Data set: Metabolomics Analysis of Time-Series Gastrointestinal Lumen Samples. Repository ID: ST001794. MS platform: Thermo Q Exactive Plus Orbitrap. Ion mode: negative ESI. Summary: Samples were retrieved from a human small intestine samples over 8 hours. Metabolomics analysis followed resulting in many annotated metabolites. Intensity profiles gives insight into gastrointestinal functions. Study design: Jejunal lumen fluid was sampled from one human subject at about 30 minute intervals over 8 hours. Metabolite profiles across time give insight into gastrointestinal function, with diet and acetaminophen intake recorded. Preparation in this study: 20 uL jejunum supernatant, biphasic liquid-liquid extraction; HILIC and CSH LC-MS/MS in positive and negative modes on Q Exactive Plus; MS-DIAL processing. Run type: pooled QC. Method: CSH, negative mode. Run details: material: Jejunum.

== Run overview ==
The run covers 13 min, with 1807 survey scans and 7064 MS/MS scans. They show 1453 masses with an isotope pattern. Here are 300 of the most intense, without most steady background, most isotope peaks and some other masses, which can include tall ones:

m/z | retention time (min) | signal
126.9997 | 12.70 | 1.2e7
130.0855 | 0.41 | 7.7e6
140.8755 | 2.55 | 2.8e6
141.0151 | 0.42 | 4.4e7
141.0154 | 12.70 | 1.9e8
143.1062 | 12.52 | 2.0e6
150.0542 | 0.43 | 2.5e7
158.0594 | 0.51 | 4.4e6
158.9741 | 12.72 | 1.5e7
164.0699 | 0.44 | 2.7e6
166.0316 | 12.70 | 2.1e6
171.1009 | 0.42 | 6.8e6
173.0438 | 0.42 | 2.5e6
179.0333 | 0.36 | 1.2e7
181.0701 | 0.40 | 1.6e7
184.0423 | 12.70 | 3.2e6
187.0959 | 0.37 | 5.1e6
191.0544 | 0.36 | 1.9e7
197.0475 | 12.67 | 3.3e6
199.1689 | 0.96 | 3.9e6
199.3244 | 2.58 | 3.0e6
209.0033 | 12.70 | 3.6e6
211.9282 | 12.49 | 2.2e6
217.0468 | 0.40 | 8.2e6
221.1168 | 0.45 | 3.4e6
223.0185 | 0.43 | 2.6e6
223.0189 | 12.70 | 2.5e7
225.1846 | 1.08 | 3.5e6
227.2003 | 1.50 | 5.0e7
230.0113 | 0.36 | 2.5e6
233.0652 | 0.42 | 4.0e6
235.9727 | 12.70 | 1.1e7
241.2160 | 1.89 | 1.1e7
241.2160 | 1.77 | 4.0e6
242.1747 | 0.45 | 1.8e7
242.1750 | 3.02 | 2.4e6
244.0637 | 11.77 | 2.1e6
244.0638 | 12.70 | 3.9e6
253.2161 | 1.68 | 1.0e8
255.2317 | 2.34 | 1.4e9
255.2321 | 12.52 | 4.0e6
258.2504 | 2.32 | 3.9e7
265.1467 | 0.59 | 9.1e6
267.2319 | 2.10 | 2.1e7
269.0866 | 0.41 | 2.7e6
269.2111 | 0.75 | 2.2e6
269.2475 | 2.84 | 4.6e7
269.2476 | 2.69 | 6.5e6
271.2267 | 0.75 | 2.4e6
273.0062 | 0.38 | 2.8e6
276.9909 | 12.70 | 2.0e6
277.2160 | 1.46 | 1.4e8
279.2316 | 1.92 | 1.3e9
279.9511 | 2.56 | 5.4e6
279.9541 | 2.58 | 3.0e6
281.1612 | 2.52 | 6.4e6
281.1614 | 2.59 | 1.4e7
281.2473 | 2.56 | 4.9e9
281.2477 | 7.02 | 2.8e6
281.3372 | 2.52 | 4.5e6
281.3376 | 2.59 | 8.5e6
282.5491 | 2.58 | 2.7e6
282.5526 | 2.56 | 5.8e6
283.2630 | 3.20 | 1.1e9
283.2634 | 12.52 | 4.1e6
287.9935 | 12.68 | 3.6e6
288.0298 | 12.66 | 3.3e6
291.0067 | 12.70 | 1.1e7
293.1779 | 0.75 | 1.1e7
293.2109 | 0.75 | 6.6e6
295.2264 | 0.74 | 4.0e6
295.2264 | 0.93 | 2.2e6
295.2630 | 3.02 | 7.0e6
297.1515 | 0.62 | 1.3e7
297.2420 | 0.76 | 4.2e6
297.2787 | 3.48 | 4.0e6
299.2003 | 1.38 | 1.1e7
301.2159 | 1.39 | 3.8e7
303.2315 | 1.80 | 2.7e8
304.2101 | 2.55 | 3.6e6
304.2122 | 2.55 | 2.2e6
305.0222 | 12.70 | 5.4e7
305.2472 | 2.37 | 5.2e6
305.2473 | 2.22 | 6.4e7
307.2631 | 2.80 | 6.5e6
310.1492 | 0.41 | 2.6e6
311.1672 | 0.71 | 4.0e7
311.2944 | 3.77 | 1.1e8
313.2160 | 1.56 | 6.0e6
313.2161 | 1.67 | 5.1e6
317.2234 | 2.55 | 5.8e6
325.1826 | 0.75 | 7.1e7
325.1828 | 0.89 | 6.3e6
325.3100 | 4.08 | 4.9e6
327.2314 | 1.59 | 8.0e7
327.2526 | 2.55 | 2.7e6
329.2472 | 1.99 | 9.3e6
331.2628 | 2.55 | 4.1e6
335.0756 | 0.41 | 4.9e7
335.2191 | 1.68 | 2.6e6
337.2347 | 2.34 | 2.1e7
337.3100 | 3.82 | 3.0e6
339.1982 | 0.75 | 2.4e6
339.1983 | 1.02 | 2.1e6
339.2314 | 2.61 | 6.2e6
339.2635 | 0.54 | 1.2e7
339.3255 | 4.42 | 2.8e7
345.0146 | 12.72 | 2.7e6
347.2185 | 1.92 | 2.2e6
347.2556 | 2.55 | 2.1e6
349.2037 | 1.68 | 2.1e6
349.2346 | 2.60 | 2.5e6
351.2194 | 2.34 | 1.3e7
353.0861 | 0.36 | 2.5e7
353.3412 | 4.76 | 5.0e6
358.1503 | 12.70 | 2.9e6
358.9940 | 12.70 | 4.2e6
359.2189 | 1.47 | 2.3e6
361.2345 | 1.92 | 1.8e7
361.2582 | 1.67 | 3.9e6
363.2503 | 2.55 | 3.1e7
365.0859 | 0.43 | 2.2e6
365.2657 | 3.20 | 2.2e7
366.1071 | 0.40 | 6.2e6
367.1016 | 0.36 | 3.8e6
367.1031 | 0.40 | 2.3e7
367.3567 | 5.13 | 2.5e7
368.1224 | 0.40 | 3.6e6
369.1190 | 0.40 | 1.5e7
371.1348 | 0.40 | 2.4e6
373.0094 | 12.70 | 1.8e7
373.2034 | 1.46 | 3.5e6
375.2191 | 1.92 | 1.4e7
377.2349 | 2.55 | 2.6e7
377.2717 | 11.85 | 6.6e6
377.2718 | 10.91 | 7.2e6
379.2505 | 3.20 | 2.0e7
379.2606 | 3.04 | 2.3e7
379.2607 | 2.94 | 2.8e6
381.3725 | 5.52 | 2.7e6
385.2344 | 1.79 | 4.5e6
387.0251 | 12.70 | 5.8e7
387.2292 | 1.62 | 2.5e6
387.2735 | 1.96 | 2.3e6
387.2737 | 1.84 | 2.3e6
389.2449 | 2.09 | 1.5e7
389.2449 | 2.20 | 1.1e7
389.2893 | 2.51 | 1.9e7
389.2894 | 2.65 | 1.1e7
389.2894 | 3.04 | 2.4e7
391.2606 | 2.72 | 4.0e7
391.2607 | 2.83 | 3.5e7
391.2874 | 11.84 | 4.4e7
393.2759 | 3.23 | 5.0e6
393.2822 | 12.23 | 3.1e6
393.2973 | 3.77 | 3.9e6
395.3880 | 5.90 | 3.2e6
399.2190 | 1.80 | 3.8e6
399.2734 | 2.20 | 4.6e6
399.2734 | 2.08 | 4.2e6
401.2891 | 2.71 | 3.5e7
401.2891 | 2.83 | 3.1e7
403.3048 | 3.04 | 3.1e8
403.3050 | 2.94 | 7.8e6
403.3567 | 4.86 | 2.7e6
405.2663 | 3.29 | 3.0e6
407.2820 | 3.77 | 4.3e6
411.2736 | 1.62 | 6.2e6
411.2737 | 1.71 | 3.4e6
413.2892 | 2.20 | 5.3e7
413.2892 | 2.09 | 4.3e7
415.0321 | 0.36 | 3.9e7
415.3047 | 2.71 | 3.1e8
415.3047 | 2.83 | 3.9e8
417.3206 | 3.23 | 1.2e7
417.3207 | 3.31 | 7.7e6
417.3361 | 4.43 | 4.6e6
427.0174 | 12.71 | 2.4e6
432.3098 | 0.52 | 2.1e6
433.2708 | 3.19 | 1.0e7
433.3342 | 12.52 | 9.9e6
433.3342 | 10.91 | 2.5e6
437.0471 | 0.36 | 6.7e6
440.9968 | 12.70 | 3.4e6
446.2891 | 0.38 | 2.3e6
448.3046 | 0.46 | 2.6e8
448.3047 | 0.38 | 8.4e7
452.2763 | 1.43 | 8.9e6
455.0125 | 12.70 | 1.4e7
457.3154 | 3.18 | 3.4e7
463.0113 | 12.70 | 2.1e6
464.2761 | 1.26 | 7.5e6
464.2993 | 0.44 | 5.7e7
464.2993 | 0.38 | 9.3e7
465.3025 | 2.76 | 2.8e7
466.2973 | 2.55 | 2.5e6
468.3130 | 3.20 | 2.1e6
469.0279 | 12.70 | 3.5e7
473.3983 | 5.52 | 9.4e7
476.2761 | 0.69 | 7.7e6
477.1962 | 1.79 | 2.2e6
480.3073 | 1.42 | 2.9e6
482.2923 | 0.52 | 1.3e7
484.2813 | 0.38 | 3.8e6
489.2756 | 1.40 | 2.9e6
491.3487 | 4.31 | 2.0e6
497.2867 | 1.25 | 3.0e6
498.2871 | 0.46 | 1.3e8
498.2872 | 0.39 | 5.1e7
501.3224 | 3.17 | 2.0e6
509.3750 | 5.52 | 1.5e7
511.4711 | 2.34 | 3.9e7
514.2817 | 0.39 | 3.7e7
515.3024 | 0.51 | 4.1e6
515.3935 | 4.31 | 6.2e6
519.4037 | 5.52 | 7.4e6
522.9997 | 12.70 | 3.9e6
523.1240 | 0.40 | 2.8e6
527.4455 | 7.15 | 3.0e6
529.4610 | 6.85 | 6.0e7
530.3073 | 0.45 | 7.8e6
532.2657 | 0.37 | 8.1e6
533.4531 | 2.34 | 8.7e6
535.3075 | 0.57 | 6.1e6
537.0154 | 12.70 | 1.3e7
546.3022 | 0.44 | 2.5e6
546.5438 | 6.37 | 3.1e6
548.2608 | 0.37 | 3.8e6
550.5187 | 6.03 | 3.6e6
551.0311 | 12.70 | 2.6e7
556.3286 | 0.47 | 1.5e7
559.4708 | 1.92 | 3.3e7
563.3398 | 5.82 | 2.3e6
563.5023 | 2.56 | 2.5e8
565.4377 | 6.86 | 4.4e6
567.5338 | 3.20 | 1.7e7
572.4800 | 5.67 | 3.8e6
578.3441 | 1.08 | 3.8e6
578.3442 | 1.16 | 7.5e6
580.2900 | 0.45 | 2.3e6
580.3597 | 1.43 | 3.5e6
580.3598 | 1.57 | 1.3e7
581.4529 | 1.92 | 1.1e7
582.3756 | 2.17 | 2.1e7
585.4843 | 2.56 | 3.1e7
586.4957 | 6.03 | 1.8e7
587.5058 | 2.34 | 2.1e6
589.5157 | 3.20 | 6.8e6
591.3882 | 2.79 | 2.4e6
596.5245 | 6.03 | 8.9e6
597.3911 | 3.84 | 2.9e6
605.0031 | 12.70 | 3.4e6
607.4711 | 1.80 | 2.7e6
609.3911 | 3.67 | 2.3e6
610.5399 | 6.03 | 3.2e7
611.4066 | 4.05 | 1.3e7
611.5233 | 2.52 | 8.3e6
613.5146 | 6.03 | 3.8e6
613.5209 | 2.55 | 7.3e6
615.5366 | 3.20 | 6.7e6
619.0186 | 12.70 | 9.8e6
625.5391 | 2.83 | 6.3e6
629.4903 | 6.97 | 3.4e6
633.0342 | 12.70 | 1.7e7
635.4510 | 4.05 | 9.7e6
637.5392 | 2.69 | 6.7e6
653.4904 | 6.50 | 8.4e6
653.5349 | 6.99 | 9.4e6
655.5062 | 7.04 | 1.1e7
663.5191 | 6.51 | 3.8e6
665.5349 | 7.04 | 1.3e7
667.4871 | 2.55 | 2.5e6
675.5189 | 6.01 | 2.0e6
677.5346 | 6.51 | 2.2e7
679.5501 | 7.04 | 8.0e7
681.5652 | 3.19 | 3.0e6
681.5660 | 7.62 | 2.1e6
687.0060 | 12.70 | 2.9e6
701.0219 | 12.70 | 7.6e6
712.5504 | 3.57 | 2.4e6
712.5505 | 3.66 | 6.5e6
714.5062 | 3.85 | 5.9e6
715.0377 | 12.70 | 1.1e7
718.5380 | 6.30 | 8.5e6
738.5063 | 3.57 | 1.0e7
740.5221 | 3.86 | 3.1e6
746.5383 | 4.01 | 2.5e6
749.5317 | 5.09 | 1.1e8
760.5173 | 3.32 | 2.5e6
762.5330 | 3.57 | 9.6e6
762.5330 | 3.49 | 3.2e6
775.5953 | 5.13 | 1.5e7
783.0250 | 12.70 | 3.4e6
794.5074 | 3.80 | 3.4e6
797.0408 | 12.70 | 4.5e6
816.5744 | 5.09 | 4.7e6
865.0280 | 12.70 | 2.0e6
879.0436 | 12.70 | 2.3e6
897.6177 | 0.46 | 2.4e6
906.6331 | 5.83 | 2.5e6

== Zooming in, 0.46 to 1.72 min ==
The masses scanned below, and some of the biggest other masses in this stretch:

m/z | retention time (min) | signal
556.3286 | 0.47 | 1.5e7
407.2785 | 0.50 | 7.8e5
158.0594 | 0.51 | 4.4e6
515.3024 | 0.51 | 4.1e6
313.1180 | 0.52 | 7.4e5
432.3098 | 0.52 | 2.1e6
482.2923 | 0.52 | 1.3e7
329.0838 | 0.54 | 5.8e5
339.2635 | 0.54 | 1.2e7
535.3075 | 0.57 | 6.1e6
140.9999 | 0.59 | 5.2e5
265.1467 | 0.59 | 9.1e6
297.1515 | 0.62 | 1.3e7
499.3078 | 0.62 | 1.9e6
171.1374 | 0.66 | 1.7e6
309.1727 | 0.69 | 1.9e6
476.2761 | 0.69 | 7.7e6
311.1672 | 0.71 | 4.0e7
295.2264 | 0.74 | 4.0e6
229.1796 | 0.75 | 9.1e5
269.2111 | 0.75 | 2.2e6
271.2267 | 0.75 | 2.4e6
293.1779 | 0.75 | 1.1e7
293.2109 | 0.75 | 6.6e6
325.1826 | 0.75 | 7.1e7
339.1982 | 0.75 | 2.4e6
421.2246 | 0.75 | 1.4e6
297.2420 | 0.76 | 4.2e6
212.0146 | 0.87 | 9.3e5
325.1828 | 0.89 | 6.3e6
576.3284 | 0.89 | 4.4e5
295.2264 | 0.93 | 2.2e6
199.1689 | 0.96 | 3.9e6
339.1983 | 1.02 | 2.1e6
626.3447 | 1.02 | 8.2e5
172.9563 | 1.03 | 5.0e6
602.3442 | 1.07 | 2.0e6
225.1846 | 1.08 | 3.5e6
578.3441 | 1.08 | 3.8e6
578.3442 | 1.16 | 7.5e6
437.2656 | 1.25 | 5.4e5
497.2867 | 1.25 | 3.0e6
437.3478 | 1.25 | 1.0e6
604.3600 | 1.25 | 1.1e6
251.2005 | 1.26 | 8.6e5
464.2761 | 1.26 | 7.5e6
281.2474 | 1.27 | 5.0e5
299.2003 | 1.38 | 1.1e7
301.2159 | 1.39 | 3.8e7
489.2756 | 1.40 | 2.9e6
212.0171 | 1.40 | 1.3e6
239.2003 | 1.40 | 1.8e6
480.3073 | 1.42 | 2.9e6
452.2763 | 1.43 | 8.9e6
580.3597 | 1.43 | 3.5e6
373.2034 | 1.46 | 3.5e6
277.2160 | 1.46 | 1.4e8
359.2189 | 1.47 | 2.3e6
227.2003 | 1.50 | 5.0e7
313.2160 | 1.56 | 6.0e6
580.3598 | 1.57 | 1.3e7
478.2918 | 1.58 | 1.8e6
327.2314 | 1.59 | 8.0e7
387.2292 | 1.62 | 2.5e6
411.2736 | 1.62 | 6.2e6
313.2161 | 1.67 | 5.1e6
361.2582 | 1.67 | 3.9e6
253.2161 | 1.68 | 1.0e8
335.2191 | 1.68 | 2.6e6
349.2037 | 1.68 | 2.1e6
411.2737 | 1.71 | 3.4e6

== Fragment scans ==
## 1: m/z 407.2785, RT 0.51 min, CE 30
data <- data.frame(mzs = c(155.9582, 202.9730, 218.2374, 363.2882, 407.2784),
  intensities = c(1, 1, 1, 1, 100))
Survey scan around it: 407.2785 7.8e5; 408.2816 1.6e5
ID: Likely formula C24H40O5 ([M-H]-, ion C24H39O5-).

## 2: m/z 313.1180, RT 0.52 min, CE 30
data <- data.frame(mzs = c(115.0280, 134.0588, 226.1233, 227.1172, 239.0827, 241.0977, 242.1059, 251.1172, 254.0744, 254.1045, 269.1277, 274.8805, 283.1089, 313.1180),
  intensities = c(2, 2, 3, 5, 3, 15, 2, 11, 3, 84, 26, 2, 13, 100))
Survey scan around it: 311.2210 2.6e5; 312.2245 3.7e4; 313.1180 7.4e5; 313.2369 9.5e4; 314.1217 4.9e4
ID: Precursor loses CO2 to 269.1277. Candidate ion formulas, none certain: C17H17N2O4-, score 0.84. The first would be C17H18N2O4 as [M-H]-. Assuming C17H17N2O4-: assigned product ions: 269.1277 C16H17N2O2-, 251.1172 C16H15N2O-, 241.0977 C14H13N2O2-, 227.1172 C14H15N2O-.

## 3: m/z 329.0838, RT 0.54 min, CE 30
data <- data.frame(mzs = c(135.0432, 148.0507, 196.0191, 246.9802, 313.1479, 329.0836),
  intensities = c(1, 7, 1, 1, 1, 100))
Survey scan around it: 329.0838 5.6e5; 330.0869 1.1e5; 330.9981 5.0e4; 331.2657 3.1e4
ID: [M-H]- of C18H18O4S; best candidate, uncertain: 4,4'-Sulfonylbis[2-(prop-2-en-1-yl)phenol], C=CCc1cc(S(=O)(=O)c2ccc(O)c(CC=C)c2)ccc1O.

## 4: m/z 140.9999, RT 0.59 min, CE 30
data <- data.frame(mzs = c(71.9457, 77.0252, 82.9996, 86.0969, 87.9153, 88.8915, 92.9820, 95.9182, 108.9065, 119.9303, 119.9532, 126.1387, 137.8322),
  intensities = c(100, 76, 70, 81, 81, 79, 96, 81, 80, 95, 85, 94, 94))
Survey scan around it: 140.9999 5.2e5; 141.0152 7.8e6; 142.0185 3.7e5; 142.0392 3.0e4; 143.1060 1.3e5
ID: Likely inorganic or metal-containing ion. Confidence 0.65. The spectrum may be mixed.

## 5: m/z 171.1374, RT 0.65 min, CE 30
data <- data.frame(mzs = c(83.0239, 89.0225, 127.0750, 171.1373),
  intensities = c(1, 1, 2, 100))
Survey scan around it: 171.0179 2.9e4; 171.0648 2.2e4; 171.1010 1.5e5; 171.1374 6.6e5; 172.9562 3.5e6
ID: Likely formula C10H20O2 ([M-H]-, ion C10H19O2-). Confidence 0.76.
Annotated peaks: 127.0750 = C7H11O2- loss of C3H8; 171.1373 = C10H19O2- (precursor)
Structure candidates for C10H20O2 [M-H]-, most likely first: 2-ethyl-4,4-dimethylhexanoic acid, CCC(CC(C)(C)CC)C(=O)O: 0.14; 4-methyl-2-(propan-2-yl)hexanoic acid, CCC(C)CC(C(=O)O)C(C)C: 0.05; 3,4-dimethyl-2-propan-2-ylpentanoic acid, CC(C)C(C)C(C(=O)O)C(C)C: 0.03; not listed: 0.78

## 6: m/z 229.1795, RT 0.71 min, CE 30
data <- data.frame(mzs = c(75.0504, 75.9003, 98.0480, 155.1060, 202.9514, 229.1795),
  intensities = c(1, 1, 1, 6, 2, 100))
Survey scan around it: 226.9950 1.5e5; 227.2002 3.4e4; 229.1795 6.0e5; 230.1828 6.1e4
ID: Tentative composition C13H25O3-. Confidence 0.64.
Annotated peaks: 155.1060 = C9H15O2- loss of C4H10O; 229.1795 = C13H25O3- (precursor)

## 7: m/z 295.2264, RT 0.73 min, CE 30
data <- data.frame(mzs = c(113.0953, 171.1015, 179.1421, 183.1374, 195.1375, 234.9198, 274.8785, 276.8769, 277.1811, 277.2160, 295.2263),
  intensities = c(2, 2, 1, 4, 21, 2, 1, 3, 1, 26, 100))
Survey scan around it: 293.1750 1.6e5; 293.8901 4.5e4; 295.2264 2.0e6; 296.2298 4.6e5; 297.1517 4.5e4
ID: Tentatively the lipid FA 18:2;O (C18H32O3, [M-H]-). Confidence 0.57.
Annotated peaks: 171.1015 = C9H15O3-; 183.1374 = C11H19O2-; 195.1375 = C12H19O2-; 277.2160 = C18H29O2- loss of H2O; 295.2263 = C18H31O3- (precursor)

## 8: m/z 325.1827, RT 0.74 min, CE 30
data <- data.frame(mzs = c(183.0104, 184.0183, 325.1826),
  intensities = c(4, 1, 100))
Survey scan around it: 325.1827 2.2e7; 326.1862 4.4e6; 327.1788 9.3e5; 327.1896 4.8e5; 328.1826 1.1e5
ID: Likely formula C18H30O3S ([M-H]-, ion C18H29O3S-). Confidence 1.00.
Annotated peaks: 183.0104 = C8H7O3S-; 184.0183 = C8H8O3S-•; 325.1826 = C18H29O3S- (precursor)
Structure candidates for C18H30O3S [M-H]-, most likely first: 4-dodecan-2-ylbenzenesulfonic acid, CCCCCCCCCCC(C)c1ccc(S(=O)(=O)O)cc1: 0.18; 4-dodecan-3-ylbenzenesulfonic acid, CCCCCCCCCC(CC)c1ccc(S(=O)(=O)O)cc1: 0.12; 4-dodecan-4-ylbenzenesulfonic acid, CCCCCCCCC(CCC)c1ccc(S(=O)(=O)O)cc1: 0.05; 4-dodecan-5-ylbenzenesulfonic acid, CCCCCCCC(CCCC)c1ccc(S(=O)(=O)O)cc1: 0.03; not listed: 0.62

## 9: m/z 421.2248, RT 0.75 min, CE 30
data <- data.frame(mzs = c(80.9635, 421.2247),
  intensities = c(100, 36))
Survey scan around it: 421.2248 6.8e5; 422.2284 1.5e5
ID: Composition C20H37O7S-; not identified further. A better scan would help confirm this. Much of the strong signal is not assigned to this ion.

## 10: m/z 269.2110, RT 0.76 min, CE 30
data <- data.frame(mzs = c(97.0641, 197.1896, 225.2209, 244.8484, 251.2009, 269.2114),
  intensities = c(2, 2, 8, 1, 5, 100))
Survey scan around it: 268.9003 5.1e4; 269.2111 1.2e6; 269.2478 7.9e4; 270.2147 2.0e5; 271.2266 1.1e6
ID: Likely formula C16H30O3 ([M-H]-, ion C16H29O3-). Confidence 0.99.
Annotated peaks: 197.1896 = C13H25O- loss of C3H4O2; 225.2209 = C15H29O- loss of CO2; 251.2009 = C16H27O2- loss of H2O; 269.2114 = C16H29O3- (precursor)
Structure candidates for C16H30O3 [M-H]-, most likely first: 7-Keto palmitic acid, CCCCCCCCCC(=O)CCCCCC(=O)O: 0.29; 16-oxohexadecanoic acid, O=CCCCCCCCCCCCCCCC(=O)O: 0.07; 9-Oxohexadecanoic acid, CCCCCCCC(=O)CCCCCCCC(=O)O: 0.05; 4-keto palmitic acid, CCCCCCCCCCCCC(=O)CCC(=O)O: 0.04; not listed: 0.55

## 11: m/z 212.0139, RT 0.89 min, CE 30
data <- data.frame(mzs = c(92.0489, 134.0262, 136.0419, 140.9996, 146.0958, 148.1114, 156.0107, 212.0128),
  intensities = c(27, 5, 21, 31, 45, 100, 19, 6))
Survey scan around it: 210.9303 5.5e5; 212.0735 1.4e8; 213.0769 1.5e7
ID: No confident match or formula.

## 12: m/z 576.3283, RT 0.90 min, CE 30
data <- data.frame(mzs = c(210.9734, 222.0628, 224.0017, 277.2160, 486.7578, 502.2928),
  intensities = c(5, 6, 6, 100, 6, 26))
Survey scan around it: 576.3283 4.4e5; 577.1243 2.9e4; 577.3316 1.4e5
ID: Likely formula C26H48NO7P ([M+CH3COO]-, ion C28H51NO9P-). A better scan would help confirm this. Confidence 0.79.
Annotated peaks: 277.2160 = C18H29O2-; 502.2928 = C25H45NO7P- loss of C3H6O2

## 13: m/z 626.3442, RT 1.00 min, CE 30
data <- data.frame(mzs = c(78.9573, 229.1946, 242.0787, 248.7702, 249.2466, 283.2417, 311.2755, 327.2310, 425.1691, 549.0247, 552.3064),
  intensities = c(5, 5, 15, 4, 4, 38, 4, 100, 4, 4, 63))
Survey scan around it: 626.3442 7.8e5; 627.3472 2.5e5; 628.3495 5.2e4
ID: Tentatively the lipid LPC 22:6 (C30H50NO7P, [M+CH3COO]-). Confidence 0.52.
Annotated peaks: 229.1946 = C17H25-; 242.0787 = C7H17NO6P-; 283.2417 = C21H31-; 327.2310 = C22H31O2-; 425.1691 = C21H30O7P-; 552.3064 = C29H47NO7P- loss of C3H6O2

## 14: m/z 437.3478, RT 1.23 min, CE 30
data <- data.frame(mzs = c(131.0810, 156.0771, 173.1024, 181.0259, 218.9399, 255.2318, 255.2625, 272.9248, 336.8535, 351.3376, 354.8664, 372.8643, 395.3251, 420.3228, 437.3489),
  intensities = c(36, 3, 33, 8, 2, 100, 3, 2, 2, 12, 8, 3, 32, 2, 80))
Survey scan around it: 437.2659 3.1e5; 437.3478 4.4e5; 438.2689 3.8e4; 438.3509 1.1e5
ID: Likely the lipid FA 18:1 amide of arginine (C24H46N4O3, [M-H]-). Confidence 0.72.
Annotated peaks: 131.0810 = C5H11N2O2-; 173.1024 = C6H13N4O2-; 255.2318 = C16H31O2-; 351.3376 = C22H43N2O- loss of C2H2N2O2; 395.3251 = C23H43N2O3- loss of CH2N2; 437.3489 = C24H45N4O3- (precursor)

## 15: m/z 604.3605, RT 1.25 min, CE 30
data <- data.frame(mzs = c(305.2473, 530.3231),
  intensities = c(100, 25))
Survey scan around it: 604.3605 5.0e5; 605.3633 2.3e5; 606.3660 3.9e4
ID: Likely formula C28H52NO7P ([M+CH3COO]-, ion C30H55NO9P-). Confidence 0.87.
Annotated peaks: 305.2473 = C20H33O2-; 530.3231 = C27H49NO7P- loss of C3H6O2

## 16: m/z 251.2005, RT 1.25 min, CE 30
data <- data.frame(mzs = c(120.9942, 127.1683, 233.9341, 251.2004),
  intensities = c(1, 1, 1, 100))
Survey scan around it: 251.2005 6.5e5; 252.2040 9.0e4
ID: Composition C16H27O2-; not identified further. A better scan would help confirm this.

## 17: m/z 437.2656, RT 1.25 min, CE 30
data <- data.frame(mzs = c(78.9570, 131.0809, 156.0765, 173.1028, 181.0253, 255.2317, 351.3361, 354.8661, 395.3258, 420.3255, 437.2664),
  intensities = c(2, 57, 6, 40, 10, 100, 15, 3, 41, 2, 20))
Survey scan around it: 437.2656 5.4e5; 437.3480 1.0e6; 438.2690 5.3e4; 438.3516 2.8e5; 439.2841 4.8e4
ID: Composition C21H42O7P-; not identified further. This ion alone may not settle the call. The spectrum may be mixed.

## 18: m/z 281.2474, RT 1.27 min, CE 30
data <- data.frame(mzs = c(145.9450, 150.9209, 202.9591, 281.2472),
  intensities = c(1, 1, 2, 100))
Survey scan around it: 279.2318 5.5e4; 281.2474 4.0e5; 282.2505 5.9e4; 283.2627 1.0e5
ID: Tentative composition C18H33O2-.

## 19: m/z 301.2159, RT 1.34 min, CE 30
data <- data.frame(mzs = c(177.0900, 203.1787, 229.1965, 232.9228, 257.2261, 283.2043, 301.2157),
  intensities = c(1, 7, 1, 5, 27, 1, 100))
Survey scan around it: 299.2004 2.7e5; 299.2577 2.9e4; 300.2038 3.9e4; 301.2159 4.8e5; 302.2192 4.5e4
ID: Composition C20H29O2-; not identified further. Confidence 0.93.
Annotated peaks: 177.0900 = C11H13O2-; 203.1787 = C15H23- loss of C5H6O2; 257.2261 = C19H29- loss of CO2; 283.2043 = C20H27O- loss of H2O; 301.2157 = C20H29O2- (precursor)

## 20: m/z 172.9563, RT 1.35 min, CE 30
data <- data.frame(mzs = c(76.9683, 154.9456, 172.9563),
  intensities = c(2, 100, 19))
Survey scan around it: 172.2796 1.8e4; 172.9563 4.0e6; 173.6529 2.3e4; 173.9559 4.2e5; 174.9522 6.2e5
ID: Composition C7H3Cl2O-; not identified further. May be an in-source fragment. Confidence 0.96.

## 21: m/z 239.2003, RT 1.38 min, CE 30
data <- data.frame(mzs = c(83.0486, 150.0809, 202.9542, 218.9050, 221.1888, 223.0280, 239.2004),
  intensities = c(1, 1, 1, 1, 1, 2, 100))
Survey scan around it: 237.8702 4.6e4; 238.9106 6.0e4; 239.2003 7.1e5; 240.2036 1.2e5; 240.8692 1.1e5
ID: Tentative composition C15H27O2-.

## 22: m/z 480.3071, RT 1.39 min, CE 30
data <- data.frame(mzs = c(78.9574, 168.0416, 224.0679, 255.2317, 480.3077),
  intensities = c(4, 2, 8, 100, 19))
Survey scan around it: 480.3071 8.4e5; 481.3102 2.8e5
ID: Likely formula C23H48NO7P ([M-H]-, ion C23H47NO7P-). Confidence 0.99. Likely class: Glycerophospholipids.
Annotated peaks: 224.0679 = C7H15NO5P-; 255.2317 = C16H31O2-; 480.3077 = C23H47NO7P- (precursor)

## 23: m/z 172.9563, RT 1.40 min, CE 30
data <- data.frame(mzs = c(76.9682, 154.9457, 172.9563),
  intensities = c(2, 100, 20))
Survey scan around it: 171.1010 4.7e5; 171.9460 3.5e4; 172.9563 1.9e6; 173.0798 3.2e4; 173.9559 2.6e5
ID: Composition C7H3Cl2O-; not identified further. May be an in-source fragment. Confidence 0.96.

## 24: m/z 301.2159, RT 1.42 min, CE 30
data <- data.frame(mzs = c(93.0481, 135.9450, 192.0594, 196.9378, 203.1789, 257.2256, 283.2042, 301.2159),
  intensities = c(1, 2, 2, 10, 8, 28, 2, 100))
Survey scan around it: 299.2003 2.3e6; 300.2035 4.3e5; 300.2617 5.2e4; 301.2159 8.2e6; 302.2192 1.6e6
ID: Likely formula C20H30O2 ([M-H]-, ion C20H29O2-). Confidence 0.92. Likely class: Fatty Acyls.
Annotated peaks: 203.1789 = C15H23- loss of C5H6O2; 257.2256 = C19H29- loss of CO2; 283.2042 = C20H27O- loss of H2O; 301.2159 = C20H29O2- (precursor)

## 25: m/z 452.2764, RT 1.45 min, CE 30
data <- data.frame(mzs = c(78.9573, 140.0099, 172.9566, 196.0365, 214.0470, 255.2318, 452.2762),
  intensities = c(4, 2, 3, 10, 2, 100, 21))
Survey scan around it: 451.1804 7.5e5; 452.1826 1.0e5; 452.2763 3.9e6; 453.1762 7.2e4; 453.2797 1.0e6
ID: [M-H]- of LPE 16:0, C21H44NO7P (rule-based lipid annotation).
Annotated peaks: 196.0365 = C5H11NO5P-; 255.2318 = C16H31O2-; 452.2762 = C21H43NO7P- (precursor)

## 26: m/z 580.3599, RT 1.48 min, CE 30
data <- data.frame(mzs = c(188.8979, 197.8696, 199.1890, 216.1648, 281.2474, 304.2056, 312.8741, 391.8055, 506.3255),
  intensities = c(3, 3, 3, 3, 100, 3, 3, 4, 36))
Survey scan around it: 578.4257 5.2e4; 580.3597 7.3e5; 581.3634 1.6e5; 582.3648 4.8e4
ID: Tentatively the lipid LPC 18:1 (C26H52NO7P, [M+CH3COO]-). A better scan would help confirm this. Confidence 0.53.
Annotated peaks: 281.2474 = C18H33O2-

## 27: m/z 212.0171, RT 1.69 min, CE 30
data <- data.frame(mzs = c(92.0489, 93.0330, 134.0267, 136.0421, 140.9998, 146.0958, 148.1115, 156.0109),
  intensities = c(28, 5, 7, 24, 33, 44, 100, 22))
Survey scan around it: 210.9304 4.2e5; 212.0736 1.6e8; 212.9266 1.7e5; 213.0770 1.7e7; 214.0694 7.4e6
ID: No confident match or formula. The spectrum may be mixed.

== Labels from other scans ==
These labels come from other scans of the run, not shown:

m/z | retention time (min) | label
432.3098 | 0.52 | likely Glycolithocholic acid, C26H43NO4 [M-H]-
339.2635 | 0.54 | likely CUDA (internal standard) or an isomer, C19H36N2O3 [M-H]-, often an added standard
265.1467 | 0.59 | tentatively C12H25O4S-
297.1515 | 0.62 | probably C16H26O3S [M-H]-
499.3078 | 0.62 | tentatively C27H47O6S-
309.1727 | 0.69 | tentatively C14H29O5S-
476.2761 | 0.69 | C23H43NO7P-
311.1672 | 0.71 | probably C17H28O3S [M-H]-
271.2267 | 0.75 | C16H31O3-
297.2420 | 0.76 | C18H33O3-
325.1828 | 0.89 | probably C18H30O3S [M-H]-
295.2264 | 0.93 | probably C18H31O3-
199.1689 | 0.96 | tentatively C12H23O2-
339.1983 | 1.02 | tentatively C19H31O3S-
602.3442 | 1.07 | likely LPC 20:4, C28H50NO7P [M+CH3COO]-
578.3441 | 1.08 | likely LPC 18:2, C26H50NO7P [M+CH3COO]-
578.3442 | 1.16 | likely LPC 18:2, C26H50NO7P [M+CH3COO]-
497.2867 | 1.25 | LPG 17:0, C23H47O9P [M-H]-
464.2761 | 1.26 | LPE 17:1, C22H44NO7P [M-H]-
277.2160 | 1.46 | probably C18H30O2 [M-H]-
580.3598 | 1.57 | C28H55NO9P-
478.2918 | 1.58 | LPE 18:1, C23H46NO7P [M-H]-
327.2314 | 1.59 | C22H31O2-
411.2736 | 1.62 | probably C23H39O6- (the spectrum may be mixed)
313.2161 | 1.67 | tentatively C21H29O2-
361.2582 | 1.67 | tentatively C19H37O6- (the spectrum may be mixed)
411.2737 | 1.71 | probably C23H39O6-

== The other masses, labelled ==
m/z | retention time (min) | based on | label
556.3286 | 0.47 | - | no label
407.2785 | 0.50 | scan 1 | probably C24H40O5 [M-H]-
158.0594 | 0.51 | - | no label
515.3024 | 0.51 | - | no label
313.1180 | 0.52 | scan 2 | no label
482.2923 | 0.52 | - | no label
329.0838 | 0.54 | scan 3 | tentatively 4,4'-Sulfonylbis[2-(prop-2-en-1-yl)phenol], C18H18O4S [M-H]-, usually a lab contaminant
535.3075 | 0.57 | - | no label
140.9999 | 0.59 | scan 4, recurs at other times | probably an inorganic or metal-containing ion (perhaps background, or a peak's tail)
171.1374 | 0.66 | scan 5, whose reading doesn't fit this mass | no label
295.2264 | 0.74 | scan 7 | tentatively FA 18:2;O, C18H32O3 [M-H]-
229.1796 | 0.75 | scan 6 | tentatively C13H25O3-
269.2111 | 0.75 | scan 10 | probably C16H30O3 [M-H]-
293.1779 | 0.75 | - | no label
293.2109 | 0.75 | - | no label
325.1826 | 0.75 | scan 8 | probably C18H30O3S [M-H]-
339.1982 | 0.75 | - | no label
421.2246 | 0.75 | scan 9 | probably C20H37O7S- (the spectrum may be mixed)
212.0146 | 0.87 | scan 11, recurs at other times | no label (perhaps background, or a peak's tail)
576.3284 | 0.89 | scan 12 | probably C26H48NO7P [M+CH3COO]-
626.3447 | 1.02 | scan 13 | tentatively LPC 22:6, C30H50NO7P [M+CH3COO]-
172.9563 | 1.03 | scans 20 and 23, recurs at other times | probably C7H3Cl2O- (perhaps background, or a peak's tail)
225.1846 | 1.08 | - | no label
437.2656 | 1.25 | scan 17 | probably C21H42O7P- (the spectrum may be mixed)
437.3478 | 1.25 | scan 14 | likely FA 18:1 amide of arginine, C24H46N4O3 [M-H]-
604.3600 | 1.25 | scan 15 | probably C28H52NO7P [M+CH3COO]-
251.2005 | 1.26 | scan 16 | probably C16H27O2-
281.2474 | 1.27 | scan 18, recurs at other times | tentatively C18H33O2- (perhaps background, or a peak's tail)
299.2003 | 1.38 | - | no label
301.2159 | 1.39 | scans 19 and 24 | probably C20H30O2 [M-H]-
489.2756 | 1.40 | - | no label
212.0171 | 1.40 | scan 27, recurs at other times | no label (perhaps background, or a peak's tail)
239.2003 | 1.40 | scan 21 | tentatively C15H27O2-
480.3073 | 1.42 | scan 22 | probably C23H48NO7P [M-H]-
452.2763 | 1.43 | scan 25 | LPE 16:0, C21H44NO7P [M-H]-
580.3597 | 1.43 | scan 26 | tentatively LPC 18:1, C26H52NO7P [M+CH3COO]-
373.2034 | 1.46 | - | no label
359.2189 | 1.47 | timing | probably [M-H+CH3COONa]- of the molecule that gives 277.2160 (C18H30O2)
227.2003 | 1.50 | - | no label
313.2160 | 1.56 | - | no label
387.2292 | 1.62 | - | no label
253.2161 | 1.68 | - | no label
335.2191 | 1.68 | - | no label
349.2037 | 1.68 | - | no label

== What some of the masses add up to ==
- At 1.46 min, 2 masses probably come from one molecule, C18H30O2: 277.2160 [M-H]- and 359.2189 [M-H+CH3COONa]-.